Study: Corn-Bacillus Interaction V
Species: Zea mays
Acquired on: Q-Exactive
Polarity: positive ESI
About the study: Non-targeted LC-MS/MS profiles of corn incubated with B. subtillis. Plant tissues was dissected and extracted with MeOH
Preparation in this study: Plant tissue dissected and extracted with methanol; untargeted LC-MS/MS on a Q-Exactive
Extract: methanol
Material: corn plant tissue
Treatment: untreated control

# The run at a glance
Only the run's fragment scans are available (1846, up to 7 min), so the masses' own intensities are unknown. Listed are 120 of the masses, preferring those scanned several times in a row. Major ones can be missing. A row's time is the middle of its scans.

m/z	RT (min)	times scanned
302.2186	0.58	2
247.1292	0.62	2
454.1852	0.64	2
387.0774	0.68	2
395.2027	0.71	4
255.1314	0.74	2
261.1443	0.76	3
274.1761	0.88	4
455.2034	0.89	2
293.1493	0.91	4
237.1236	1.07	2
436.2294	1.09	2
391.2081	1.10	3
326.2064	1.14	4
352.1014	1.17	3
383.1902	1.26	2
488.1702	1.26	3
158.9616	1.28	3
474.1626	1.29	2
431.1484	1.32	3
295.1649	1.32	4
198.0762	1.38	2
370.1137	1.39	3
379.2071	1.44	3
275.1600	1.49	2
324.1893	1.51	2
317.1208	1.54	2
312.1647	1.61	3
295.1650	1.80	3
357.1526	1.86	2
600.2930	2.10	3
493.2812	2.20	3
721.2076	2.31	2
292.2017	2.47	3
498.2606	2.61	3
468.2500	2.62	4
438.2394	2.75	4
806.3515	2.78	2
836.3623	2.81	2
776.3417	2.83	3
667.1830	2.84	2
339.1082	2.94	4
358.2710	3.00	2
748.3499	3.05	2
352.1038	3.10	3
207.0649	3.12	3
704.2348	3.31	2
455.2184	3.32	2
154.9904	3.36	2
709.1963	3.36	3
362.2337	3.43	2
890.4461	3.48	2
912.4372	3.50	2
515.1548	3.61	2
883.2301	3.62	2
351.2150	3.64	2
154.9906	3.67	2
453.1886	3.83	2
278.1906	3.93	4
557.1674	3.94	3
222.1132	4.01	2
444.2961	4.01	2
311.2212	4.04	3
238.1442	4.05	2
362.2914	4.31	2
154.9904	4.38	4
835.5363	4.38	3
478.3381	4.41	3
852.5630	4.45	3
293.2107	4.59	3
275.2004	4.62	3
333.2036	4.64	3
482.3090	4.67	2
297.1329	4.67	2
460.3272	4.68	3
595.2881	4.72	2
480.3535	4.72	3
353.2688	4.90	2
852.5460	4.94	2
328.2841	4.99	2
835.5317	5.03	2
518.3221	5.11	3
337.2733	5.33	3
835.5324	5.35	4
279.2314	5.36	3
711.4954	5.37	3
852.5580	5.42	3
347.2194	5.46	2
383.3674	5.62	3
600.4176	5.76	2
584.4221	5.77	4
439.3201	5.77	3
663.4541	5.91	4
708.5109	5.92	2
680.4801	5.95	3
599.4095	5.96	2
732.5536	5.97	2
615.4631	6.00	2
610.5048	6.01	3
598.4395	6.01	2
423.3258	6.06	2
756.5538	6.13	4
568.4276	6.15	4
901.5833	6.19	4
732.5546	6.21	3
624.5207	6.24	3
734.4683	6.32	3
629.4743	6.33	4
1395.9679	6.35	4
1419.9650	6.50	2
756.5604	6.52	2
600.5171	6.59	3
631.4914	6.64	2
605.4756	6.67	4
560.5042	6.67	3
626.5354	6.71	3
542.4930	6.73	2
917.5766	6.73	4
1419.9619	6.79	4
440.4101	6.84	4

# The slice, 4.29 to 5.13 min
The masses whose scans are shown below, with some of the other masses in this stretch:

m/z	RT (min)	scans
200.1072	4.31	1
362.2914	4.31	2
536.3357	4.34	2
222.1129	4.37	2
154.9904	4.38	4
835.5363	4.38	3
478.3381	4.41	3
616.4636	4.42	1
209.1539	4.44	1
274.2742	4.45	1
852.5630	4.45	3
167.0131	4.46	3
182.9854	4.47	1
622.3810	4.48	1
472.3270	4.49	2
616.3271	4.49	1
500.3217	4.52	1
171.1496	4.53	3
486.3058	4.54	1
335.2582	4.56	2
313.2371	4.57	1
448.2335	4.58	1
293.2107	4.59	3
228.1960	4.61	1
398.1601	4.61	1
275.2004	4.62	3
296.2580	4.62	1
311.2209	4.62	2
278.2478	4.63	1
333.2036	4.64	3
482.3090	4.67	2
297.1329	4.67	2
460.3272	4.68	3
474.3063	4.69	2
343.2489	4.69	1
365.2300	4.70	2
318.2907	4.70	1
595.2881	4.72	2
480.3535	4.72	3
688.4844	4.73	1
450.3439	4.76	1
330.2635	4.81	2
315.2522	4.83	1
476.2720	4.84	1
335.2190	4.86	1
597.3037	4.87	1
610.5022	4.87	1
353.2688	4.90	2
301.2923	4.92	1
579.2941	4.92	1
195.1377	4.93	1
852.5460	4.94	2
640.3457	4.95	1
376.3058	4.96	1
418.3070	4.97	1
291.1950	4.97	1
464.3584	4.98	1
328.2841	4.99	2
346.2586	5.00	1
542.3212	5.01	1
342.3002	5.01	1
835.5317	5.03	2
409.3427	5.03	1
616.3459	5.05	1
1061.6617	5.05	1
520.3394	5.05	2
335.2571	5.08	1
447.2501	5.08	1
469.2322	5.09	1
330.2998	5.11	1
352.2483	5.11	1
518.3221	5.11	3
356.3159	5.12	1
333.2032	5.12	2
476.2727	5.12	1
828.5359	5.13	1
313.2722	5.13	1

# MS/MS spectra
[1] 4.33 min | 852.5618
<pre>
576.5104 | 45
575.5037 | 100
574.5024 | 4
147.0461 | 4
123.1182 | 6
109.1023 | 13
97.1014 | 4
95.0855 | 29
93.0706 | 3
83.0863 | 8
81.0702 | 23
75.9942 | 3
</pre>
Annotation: Ion formula probably C43H83NO13P+. This scan alone may not settle the call. (p = 0.81).
Peak assignments:
  81.0702 C6H9+
  83.0863 C6H11+
  95.0855 C7H11+
  97.1014 C7H13+
  109.1023 C8H13+
  575.5037 C37H67O4+

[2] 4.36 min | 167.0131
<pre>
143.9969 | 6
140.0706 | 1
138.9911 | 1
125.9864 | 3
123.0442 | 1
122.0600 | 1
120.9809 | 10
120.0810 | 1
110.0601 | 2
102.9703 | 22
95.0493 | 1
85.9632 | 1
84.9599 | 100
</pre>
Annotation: Reads as inorganic or metal-containing ion. (p = 0.80)

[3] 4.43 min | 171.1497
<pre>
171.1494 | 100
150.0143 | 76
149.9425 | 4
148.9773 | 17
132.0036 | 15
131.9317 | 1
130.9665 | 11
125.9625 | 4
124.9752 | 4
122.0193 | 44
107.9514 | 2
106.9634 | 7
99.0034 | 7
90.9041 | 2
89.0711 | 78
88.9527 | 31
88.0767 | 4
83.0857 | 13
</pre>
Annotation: Ion formula probably C9H19N2O+. The call may need more than this one scan. Much of the strong signal is not assigned to this ion.

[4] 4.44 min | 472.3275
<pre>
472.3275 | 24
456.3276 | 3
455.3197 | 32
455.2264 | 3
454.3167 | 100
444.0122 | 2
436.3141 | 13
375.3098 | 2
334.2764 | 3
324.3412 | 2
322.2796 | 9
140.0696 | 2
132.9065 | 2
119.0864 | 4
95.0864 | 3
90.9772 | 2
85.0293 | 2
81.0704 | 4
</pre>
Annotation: Precursor loses H2O to 454.3167. Candidate ion formulas, none certain: C23H47NNaO7+ 0.13.

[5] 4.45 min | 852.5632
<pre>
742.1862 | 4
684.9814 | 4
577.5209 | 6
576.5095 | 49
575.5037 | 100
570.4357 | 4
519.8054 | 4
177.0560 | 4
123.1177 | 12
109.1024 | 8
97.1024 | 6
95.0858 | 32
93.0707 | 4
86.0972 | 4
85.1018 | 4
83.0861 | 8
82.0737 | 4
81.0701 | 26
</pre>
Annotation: Ion formula probably C43H83NO13P+. (p = 0.88). Class: Glycerophospholipids.
Peak assignments:
  81.0701 C6H9+
  83.0861 C6H11+
  85.1018 C6H13+
  93.0707 C7H9+
  95.0858 C7H11+
  123.1177 C9H15+
  177.0560 C10H9O3+
  575.5037 C37H67O4+
  577.5209 C37H69O4+

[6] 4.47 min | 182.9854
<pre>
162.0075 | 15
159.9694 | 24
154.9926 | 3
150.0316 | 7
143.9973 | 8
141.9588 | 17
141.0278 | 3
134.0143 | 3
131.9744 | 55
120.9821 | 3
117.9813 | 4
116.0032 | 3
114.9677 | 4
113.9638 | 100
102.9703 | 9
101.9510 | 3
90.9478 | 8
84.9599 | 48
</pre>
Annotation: Reads as inorganic or metal-containing ion. (p = 0.80)

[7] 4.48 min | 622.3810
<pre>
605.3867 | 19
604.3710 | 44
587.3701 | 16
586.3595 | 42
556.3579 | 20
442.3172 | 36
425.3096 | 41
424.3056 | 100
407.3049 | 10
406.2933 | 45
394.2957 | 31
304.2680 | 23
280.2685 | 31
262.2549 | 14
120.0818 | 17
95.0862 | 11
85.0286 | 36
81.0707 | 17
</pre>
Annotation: Ion formula probably C30H56NO12+. (p = 0.73).
Peak assignments:
  81.0707 C6H9+
  85.0286 C4H5O2+
  95.0862 C7H11+
  120.0818 C8H10N+
  262.2549 C18H32N+
  394.2957 C23H40NO4+
  407.3049 C24H41NO4+•
  424.3056 C24H42NO5+
  442.3172 C24H44NO6+
  586.3595 C30H52NO10+ (2 H2O lost)
  587.3701 C30H53NO10+•
  604.3710 C30H54NO11+ (H2O lost)

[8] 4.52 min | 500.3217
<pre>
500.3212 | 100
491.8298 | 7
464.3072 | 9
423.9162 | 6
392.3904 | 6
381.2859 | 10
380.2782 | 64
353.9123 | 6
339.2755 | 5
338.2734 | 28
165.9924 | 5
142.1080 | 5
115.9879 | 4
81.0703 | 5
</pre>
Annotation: C24H47NNaO8+; most likely C24H47NO8 as [M+Na]+. No structure assigned. Another ion of the same compound would help confirm this. (p = 0.89).
Peak assignments:
  81.0703 C6H9+
  381.2859 C19H41O7+
  500.3212 precursor

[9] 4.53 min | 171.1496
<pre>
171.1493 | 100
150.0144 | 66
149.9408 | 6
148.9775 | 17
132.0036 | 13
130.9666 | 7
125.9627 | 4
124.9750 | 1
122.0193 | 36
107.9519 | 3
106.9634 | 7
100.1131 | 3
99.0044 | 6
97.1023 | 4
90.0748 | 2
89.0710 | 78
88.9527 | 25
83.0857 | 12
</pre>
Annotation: Ion formula probably C9H19N2O+. The call may need more than this one scan.

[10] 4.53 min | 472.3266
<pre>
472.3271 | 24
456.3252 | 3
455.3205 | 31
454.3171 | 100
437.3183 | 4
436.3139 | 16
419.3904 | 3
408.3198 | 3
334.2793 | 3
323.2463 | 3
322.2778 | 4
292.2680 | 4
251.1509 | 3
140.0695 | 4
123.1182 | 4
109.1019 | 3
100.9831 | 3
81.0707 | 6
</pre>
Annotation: Precursor loses H2O to 454.3171. By mass alone: 81.0707 C6H9+.

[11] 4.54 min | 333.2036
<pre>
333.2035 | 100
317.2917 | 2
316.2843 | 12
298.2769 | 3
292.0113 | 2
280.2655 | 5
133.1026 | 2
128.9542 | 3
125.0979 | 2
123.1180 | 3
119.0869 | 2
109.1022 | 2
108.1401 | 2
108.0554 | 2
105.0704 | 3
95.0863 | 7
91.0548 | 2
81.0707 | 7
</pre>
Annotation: Ion formula probably C20H29O4+. This scan alone may not settle the call.

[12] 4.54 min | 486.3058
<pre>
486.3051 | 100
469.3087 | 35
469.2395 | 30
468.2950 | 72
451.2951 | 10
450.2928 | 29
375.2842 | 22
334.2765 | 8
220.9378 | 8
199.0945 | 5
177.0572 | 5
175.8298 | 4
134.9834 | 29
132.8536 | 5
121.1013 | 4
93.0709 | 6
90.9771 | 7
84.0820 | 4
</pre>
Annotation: Precursor loses H2O to 468.2950. By mass alone: 121.1013 C9H13+, 93.0709 C7H9+.

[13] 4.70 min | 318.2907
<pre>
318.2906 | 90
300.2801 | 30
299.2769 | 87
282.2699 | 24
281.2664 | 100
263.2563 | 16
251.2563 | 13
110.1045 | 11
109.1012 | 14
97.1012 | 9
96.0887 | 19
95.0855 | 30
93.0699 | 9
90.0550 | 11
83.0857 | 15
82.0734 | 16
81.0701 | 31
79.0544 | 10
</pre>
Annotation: By mass alone: 109.1012 C8H13+, 97.1012 C7H13+, 95.0855 C7H11+, 93.0699 C7H9+, 90.0550 C3H8NO2+, 83.0857 C6H11+, 81.0701 C6H9+, 79.0544 C6H7+.

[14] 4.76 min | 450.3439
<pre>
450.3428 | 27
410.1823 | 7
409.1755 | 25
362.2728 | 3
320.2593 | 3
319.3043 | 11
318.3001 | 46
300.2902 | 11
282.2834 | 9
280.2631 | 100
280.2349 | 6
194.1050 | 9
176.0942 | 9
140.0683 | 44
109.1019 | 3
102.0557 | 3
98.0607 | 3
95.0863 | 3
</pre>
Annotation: Precursor loses C5H8O4 to 318.3001.

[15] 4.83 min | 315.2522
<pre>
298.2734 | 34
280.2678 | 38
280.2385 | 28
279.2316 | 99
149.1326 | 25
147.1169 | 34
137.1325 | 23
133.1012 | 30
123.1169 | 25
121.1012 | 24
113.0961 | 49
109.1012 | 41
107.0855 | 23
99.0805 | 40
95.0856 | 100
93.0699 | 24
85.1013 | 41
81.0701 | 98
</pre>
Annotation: C18H35O4+; most likely C18H34O4 as [M+H]+. No structure assigned. (p = 0.91). Class: Fatty Acyls.
Peak assignments:
  81.0701 C6H9+
  85.1013 C6H13+
  93.0699 C7H9+
  95.0856 C7H11+
  99.0805 C6H11O+
  107.0855 C8H11+
  109.1012 C8H13+
  113.0961 C7H13O+
  121.1012 C9H13+
  123.1169 C9H15+
  133.1012 C10H13+
  137.1325 C10H17+
  147.1169 C11H15+
  149.1326 C11H17+
  279.2316 C18H31O2+ (2 H2O lost)

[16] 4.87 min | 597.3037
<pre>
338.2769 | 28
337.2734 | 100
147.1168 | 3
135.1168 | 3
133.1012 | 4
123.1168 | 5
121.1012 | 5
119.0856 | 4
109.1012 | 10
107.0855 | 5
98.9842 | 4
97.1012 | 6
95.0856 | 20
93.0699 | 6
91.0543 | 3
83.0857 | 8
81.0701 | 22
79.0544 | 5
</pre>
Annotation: Tentatively the lipid LPI 18:2 (C27H49O12P, [M+H]+). (p = 0.65).
Peak assignments:
  79.0544 C6H7+
  81.0701 C6H9+
  83.0857 C6H11+
  93.0699 C7H9+
  95.0856 C7H11+
  97.1012 C7H13+
  107.0855 C8H11+
  109.1012 C8H13+
  121.1012 C9H13+
  123.1168 C9H15+
  133.1012 C10H13+
  337.2734 C21H37O3+

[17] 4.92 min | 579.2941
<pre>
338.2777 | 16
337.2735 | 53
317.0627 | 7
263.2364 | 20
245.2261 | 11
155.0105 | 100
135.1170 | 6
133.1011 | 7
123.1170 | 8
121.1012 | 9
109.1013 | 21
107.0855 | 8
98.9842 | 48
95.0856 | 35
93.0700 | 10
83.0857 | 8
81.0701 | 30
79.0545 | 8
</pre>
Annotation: Appears at about the same time as scan 16, and together they fit one molecule, C27H49O12P, as [M+H]+ there and [M+H-H2O]+ here. The ion is then C27H48O11P+.
Peak assignments:
  79.0545 C6H7+
  81.0701 C6H9+
  83.0857 C6H11+
  93.0700 C7H9+
  95.0856 C7H11+
  98.9842 H4O4P+
  107.0855 C8H11+
  109.1013 C8H13+
  121.1012 C9H13+
  123.1170 C9H15+
  133.1011 C10H13+
  135.1170 C10H15+
  155.0105 C3H8O5P+
  245.2261 C18H29+
  263.2364 C18H31O+
  317.0627 C9H18O10P+
  337.2735 C21H37O3+

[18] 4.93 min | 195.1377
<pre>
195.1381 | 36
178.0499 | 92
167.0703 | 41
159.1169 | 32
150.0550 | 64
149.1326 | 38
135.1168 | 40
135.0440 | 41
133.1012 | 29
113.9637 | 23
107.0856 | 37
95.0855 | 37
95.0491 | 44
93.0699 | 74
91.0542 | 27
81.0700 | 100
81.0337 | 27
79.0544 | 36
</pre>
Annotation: Composition C12H19O2+; not identified further. (p = 1.00).
Peak assignments:
  79.0544 C6H7+
  81.0337 C5H5O+
  81.0700 C6H9+
  91.0542 C7H7+
  93.0699 C7H9+
  95.0491 C6H7O+
  95.0855 C7H11+
  107.0856 C8H11+ (C4H8O2 lost)
  133.1012 C10H13+ (C2H6O2 lost)
  135.1168 C10H15+ (C2H4O2 lost)
  149.1326 C11H17+ (CH2O2 lost)
  159.1169 C12H15+ (2 H2O lost)
  195.1381 precursor

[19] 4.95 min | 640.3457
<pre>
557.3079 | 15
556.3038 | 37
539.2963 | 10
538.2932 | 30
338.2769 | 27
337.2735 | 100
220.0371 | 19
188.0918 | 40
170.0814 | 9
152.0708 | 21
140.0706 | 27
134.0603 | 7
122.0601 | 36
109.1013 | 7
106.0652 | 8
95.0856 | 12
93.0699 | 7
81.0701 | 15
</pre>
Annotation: C29H55NO12P+; most likely C29H54NO12P as [M+H]+. No structure assigned. (p = 0.92).
Chance of each structure for C29H54NO12P [M+H]+:
  CCCCCC=CCC=CCCCCCCCC(=O)OCC(O)COP(=O)(O)OCCNCC1(O)OCC(O)C(O)C1O: 39%
  CCCCCC=CCC=CCCCCCCCC(=O)OC(CO)COP(=O)(O)OCCNCC1(O)OCC(O)C(O)C1O: 27%
  Hexosyl LPE 18:2, CCCCCC=CCC=CCCCCCCCC(=O)OC(CO)COP(=O)(O)OCCNC1OC(CO)C(O)C(O)C1O: 6%
  something else: 28%
Peak assignments:
  81.0701 C6H9+
  93.0699 C7H9+
  95.0856 C7H11+
  106.0652 C7H8N+
  109.1013 C8H13+
  122.0601 C7H8NO+
  134.0603 C8H8NO+
  140.0706 C7H10NO2+
  152.0708 C8H10NO2+
  170.0814 C8H12NO3+
  188.0918 C8H14NO4+
  220.0371 C7H11NO5P+
  337.2735 C21H37O3+
  538.2932 C28H45NO7P+
  556.3038 C28H47NO8P+

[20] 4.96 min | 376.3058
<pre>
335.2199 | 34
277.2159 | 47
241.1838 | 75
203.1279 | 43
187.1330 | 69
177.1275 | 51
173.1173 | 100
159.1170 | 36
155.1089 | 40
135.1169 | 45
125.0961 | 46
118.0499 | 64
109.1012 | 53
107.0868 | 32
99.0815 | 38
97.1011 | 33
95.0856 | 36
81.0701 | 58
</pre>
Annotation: Composition C20H42NO5+; not identified further. (p = 0.97). Class: Fatty Acyls.
Peak assignments:
  81.0701 C6H9+
  95.0856 C7H11+
  97.1011 C7H13+
  99.0815 C6H11O+
  109.1012 C8H13+
  125.0961 C8H13O+
  135.1169 C10H15+
  159.1170 C12H15+
  173.1173 C9H17O3+
  177.1275 C12H17O+
  187.1330 C10H19O3+
  203.1279 C10H19O4+
  277.2159 C18H29O2+

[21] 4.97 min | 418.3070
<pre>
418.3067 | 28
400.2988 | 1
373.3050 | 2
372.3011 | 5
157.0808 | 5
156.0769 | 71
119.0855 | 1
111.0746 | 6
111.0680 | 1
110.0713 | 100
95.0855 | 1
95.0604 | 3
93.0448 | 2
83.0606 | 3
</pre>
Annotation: C24H40N3O3+; most likely C24H39N3O3 as [M+H]+. No structure assigned. (p = 0.99).
Peak assignments:
  110.0713 C5H8N3+
  156.0769 C6H10N3O2+
  372.3011 C23H38N3O+ (CH2O2 lost)
  418.3067 precursor

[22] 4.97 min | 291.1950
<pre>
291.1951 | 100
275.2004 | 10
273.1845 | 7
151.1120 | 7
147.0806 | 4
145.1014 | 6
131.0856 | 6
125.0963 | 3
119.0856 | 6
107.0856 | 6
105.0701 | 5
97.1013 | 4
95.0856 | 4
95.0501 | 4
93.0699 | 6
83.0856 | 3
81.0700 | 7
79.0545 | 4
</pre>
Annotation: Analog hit: FA 18:4;O | [M+H-H2O]+ | delta +15.9949 | +O. (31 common, 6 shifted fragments) That gives C18H27O3+. The link is tentative.
Peak assignments:
  79.0545 C6H7+
  81.0700 C6H9+
  83.0856 C6H11+
  93.0699 C7H9+
  95.0501 C6H7O+
  95.0856 C7H11+
  97.1013 C7H13+
  105.0701 C8H9+
  107.0856 C8H11+
  119.0856 C9H11+
  125.0963 C8H13O+
  131.0856 C10H11+
  145.1014 C11H13+
  147.0806 C10H11O+
  151.1120 C10H15O+
  273.1845 C18H25O2+ (H2O lost)
  291.1951 precursor

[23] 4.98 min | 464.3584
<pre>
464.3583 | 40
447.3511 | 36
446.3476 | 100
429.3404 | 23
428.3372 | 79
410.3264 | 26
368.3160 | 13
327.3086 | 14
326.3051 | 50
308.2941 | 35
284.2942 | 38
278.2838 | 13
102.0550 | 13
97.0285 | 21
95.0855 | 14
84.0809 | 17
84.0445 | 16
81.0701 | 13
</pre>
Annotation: C24H50NO7+; most likely C24H49NO7 as [M+H]+. No structure assigned. (p = 0.97).
Peak assignments:
  81.0701 C6H9+
  84.0445 C4H6NO+
  84.0809 C5H10N+
  95.0855 C7H11+
  97.0285 C5H5O2+
  102.0550 C4H8NO2+
  284.2942 C18H38NO+
  326.3051 C20H40NO2+
  368.3160 C22H42NO3+
  410.3264 C24H44NO4+ (3 H2O lost)
  428.3372 C24H46NO5+ (2 H2O lost)
  446.3476 C24H48NO6+ (H2O lost)
  464.3583 precursor

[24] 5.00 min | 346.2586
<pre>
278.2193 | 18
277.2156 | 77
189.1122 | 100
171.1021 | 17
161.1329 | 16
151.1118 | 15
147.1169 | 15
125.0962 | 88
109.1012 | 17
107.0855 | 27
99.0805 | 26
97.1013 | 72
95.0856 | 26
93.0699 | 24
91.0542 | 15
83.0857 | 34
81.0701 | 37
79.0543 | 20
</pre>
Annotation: Composition C18H36NO5+; not identified further. (p = 0.91).
Peak assignments:
  79.0543 C6H7+
  81.0701 C6H9+
  83.0857 C6H11+
  91.0542 C7H7+
  93.0699 C7H9+
  95.0856 C7H11+
  97.1013 C7H13+
  99.0805 C6H11O+
  107.0855 C8H11+
  109.1012 C8H13+
  125.0962 C8H13O+
  147.1169 C11H15+
  151.1118 C10H15O+
  161.1329 C12H17+
  171.1021 C9H15O3+
  189.1122 C9H17O4+

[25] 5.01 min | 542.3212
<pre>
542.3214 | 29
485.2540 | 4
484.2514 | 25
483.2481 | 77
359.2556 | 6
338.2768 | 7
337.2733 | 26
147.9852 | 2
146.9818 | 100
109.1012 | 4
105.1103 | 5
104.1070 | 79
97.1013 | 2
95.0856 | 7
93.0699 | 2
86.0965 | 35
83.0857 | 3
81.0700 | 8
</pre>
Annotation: Composition C26H50NNaO7P+; not identified further. (p = 0.99). Class: Glycerophospholipids.
Peak assignments:
  81.0700 C6H9+
  86.0965 C5H12N+
  95.0856 C7H11+
  104.1070 C5H14NO+
  146.9818 C2H5NaO4P+
  483.2481 C23H41NaO7P+ (C3H9N lost)
  542.3214 precursor

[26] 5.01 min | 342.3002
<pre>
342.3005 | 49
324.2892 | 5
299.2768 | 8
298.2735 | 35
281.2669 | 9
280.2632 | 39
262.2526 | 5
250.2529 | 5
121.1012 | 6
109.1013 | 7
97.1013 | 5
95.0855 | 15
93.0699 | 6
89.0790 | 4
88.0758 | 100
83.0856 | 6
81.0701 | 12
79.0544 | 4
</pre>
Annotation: Composition C20H40NO3+; not identified further. (p = 0.97).
Peak assignments:
  79.0544 C6H7+
  81.0701 C6H9+
  83.0856 C6H11+
  88.0758 C4H10NO+
  93.0699 C7H9+
  95.0855 C7H11+
  97.1013 C7H13+
  109.1013 C8H13+
  121.1012 C9H13+
  250.2529 C17H32N+ (C3H8O3 lost)
  262.2526 C18H32N+
  280.2632 C18H34NO+ (C2H6O2 lost)
  298.2735 C18H36NO2+ (C2H4O lost)
  324.2892 C20H38NO2+ (H2O lost)
  342.3005 precursor

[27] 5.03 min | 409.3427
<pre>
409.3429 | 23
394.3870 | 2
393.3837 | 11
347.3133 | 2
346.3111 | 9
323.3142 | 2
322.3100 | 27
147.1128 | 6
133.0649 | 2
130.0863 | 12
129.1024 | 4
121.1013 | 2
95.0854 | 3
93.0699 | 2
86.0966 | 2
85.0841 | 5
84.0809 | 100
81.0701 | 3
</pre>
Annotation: C24H44N2O3, [M+H]+: FA 18:2 amide of lysine or an isomer (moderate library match). Class: N-acyl amide.
Peak assignments:
  81.0701 C6H9+
  84.0809 C5H10N+
  95.0854 C7H11+
  121.1013 C9H13+
  129.1024 C6H13N2O+
  130.0863 C6H12NO2+
  147.1128 C6H15N2O2+
  346.3111 C23H40NO+ (CH5NO2 lost)
  409.3429 precursor

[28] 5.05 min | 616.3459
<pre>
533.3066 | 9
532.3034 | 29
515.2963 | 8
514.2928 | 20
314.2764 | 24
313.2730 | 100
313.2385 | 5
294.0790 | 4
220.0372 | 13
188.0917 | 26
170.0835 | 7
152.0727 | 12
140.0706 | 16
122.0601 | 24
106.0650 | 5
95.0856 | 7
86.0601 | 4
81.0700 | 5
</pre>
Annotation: C27H55NO12P+; most likely C27H54NO12P as [M+H]+. No structure assigned. (p = 0.93). Class: Glycerophospholipids.
Chance of each structure for C27H54NO12P [M+H]+:
  CCCCCCCCCCCCCCCC(=O)OCC(O)COP(=O)(O)OCCNCC1(O)OCC(O)C(O)C1O: 24%
  CCCCCCCCCCCCCCCC(=O)OC(CO)COP(=O)(O)OCCNCC1(O)OCC(O)C(O)C1O: 9%
  something else: 67%
Peak assignments:
  81.0700 C6H9+
  86.0601 C4H8NO+
  95.0856 C7H11+
  106.0650 C7H8N+
  122.0601 C7H8NO+
  140.0706 C7H10NO2+
  188.0917 C8H14NO4+
  220.0372 C7H11NO5P+
  313.2385 C18H33O4+
  313.2730 C19H37O3+
  514.2928 C26H45NO7P+
  532.3034 C26H47NO8P+

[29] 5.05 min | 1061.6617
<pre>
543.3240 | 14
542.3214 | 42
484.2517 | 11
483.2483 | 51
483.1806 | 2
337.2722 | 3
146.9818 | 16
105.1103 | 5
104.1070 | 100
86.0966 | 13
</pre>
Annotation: Composition C52H100N2NaO14P2+; not identified further. (p = 0.91). Class: Glycerophospholipids.
Peak assignments:
  86.0966 C5H12N+
  104.1070 C5H14NO+
  146.9818 C2H5NaO4P+

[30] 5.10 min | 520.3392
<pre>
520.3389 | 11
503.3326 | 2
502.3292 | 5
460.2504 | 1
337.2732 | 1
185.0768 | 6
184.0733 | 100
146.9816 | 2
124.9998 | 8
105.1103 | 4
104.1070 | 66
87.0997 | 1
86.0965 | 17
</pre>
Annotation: Level 3: LPC 18:2 | C26H50NO7P | [M+H]+. Double-bond position and branching are not determined.
Peak assignments:
  86.0965 C5H12N+
  104.1070 C5H14NO+
  124.9998 C2H6O4P+
  184.0733 C5H15NO4P+
  502.3292 C26H49NO6P+ (H2O lost)
  520.3389 precursor

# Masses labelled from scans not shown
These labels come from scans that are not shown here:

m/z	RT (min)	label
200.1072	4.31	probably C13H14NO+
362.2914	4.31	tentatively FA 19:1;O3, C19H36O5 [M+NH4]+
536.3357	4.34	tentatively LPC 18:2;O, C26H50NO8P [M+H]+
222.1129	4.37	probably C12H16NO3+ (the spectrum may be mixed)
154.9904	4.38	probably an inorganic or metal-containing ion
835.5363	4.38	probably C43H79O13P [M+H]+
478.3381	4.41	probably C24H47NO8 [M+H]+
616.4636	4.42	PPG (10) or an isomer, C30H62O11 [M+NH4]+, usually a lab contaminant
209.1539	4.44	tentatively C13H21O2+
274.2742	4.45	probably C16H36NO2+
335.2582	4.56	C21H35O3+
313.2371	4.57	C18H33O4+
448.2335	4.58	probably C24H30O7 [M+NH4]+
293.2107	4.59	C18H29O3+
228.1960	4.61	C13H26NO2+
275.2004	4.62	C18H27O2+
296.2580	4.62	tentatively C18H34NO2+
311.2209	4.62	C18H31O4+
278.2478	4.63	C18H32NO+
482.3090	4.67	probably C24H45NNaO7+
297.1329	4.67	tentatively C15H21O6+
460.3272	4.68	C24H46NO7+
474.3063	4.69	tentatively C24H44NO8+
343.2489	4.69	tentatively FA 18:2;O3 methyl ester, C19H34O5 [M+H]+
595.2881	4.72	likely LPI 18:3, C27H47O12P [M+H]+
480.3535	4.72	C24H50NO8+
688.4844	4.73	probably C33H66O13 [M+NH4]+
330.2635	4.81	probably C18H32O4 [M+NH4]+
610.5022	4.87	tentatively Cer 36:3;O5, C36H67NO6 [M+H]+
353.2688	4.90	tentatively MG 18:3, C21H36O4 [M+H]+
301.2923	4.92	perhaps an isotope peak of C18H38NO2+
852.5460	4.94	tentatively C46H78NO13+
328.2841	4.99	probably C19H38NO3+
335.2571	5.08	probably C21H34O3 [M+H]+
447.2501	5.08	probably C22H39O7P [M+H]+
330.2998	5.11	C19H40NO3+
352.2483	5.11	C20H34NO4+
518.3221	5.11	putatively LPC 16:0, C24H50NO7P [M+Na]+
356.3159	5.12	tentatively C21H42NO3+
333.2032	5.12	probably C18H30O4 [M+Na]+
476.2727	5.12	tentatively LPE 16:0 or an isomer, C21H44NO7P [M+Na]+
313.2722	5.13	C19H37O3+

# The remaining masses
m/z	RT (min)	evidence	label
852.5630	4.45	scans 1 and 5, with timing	probably [M+NH4]+ of the molecule that gives 835.5363 (C43H79O13P)
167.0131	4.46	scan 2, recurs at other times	probably an inorganic or metal-containing ion (perhaps background, or a peak's tail)
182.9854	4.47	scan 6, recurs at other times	probably an inorganic or metal-containing ion (perhaps background, or a peak's tail)
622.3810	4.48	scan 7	tentatively C30H56NO12+
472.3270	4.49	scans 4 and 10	unassigned
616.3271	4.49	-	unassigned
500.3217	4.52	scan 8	probably C24H47NO8 [M+Na]+
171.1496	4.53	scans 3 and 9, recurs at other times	tentatively C9H19N2O+ (the spectrum may be mixed) (perhaps background, or a peak's tail)
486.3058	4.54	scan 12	unassigned
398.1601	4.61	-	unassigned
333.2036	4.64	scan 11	tentatively C20H29O4+
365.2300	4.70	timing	probably [M+Na]+ of the molecule that gives 343.2489 (tentatively FA 18:2;O3 methyl ester)
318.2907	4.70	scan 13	unassigned
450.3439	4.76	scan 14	unassigned
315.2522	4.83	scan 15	probably C18H34O4 [M+H]+
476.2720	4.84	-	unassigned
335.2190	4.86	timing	probably [M+Na]+ of the molecule that gives 330.2635 (C18H32O4)
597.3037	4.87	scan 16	tentatively LPI 18:2, C27H49O12P [M+H]+
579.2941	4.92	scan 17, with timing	probably [M+H-H2O]+ of the molecule that gives 597.3037 (tentatively LPI 18:2)
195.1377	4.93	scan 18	C12H19O2+
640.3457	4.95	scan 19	probably C29H54NO12P [M+H]+
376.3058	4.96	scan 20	C20H42NO5+
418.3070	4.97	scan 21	probably C24H39N3O3 [M+H]+
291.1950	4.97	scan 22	C18H27O3+
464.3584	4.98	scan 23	probably C24H49NO7 [M+H]+
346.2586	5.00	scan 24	C18H36NO5+
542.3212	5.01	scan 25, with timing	probably [M+Na]+ of the molecule that gives 520.3394 (LPC 18:2)
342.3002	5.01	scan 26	C20H40NO3+
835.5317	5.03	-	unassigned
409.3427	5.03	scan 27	tentatively FA 18:2 amide of lysine or an isomer, C24H44N2O3 [M+H]+
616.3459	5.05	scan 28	probably C27H54NO12P [M+H]+
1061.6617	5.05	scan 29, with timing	probably [2M+Na]+ of the molecule that gives 520.3394 (LPC 18:2)
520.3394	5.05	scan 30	LPC 18:2, C26H50NO7P [M+H]+
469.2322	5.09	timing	probably [M+Na]+ of the molecule that gives 447.2501 (C22H39O7P)
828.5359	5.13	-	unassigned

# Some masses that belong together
- At 4.38 min, 2 masses probably come from one molecule, C43H79O13P: 835.5363 [M+H]+ and 852.5630 [M+NH4]+.
- At 4.69 min, 2 masses probably come from one molecule, tentatively FA 18:2;O3 methyl ester (C19H34O5): 343.2489 [M+H]+ and 365.2300 [M+Na]+.
- At 4.81 min, 2 masses probably come from one molecule, C18H32O4: 330.2635 [M+NH4]+ and 335.2190 [M+Na]+.
- At 4.87 min, 2 masses probably come from one molecule, tentatively LPI 18:2 (C27H49O12P): 597.3037 [M+H]+ and 579.2941 [M+H-H2O]+.
- At 5.05 min, 3 masses probably come from one molecule, LPC 18:2 (C26H50NO7P): 520.3394 [M+H]+, 542.3212 [M+Na]+ and 1061.6617 [2M+Na]+.
- At 5.08 min, 2 masses probably come from one molecule, C22H39O7P: 447.2501 [M+H]+ and 469.2322 [M+Na]+.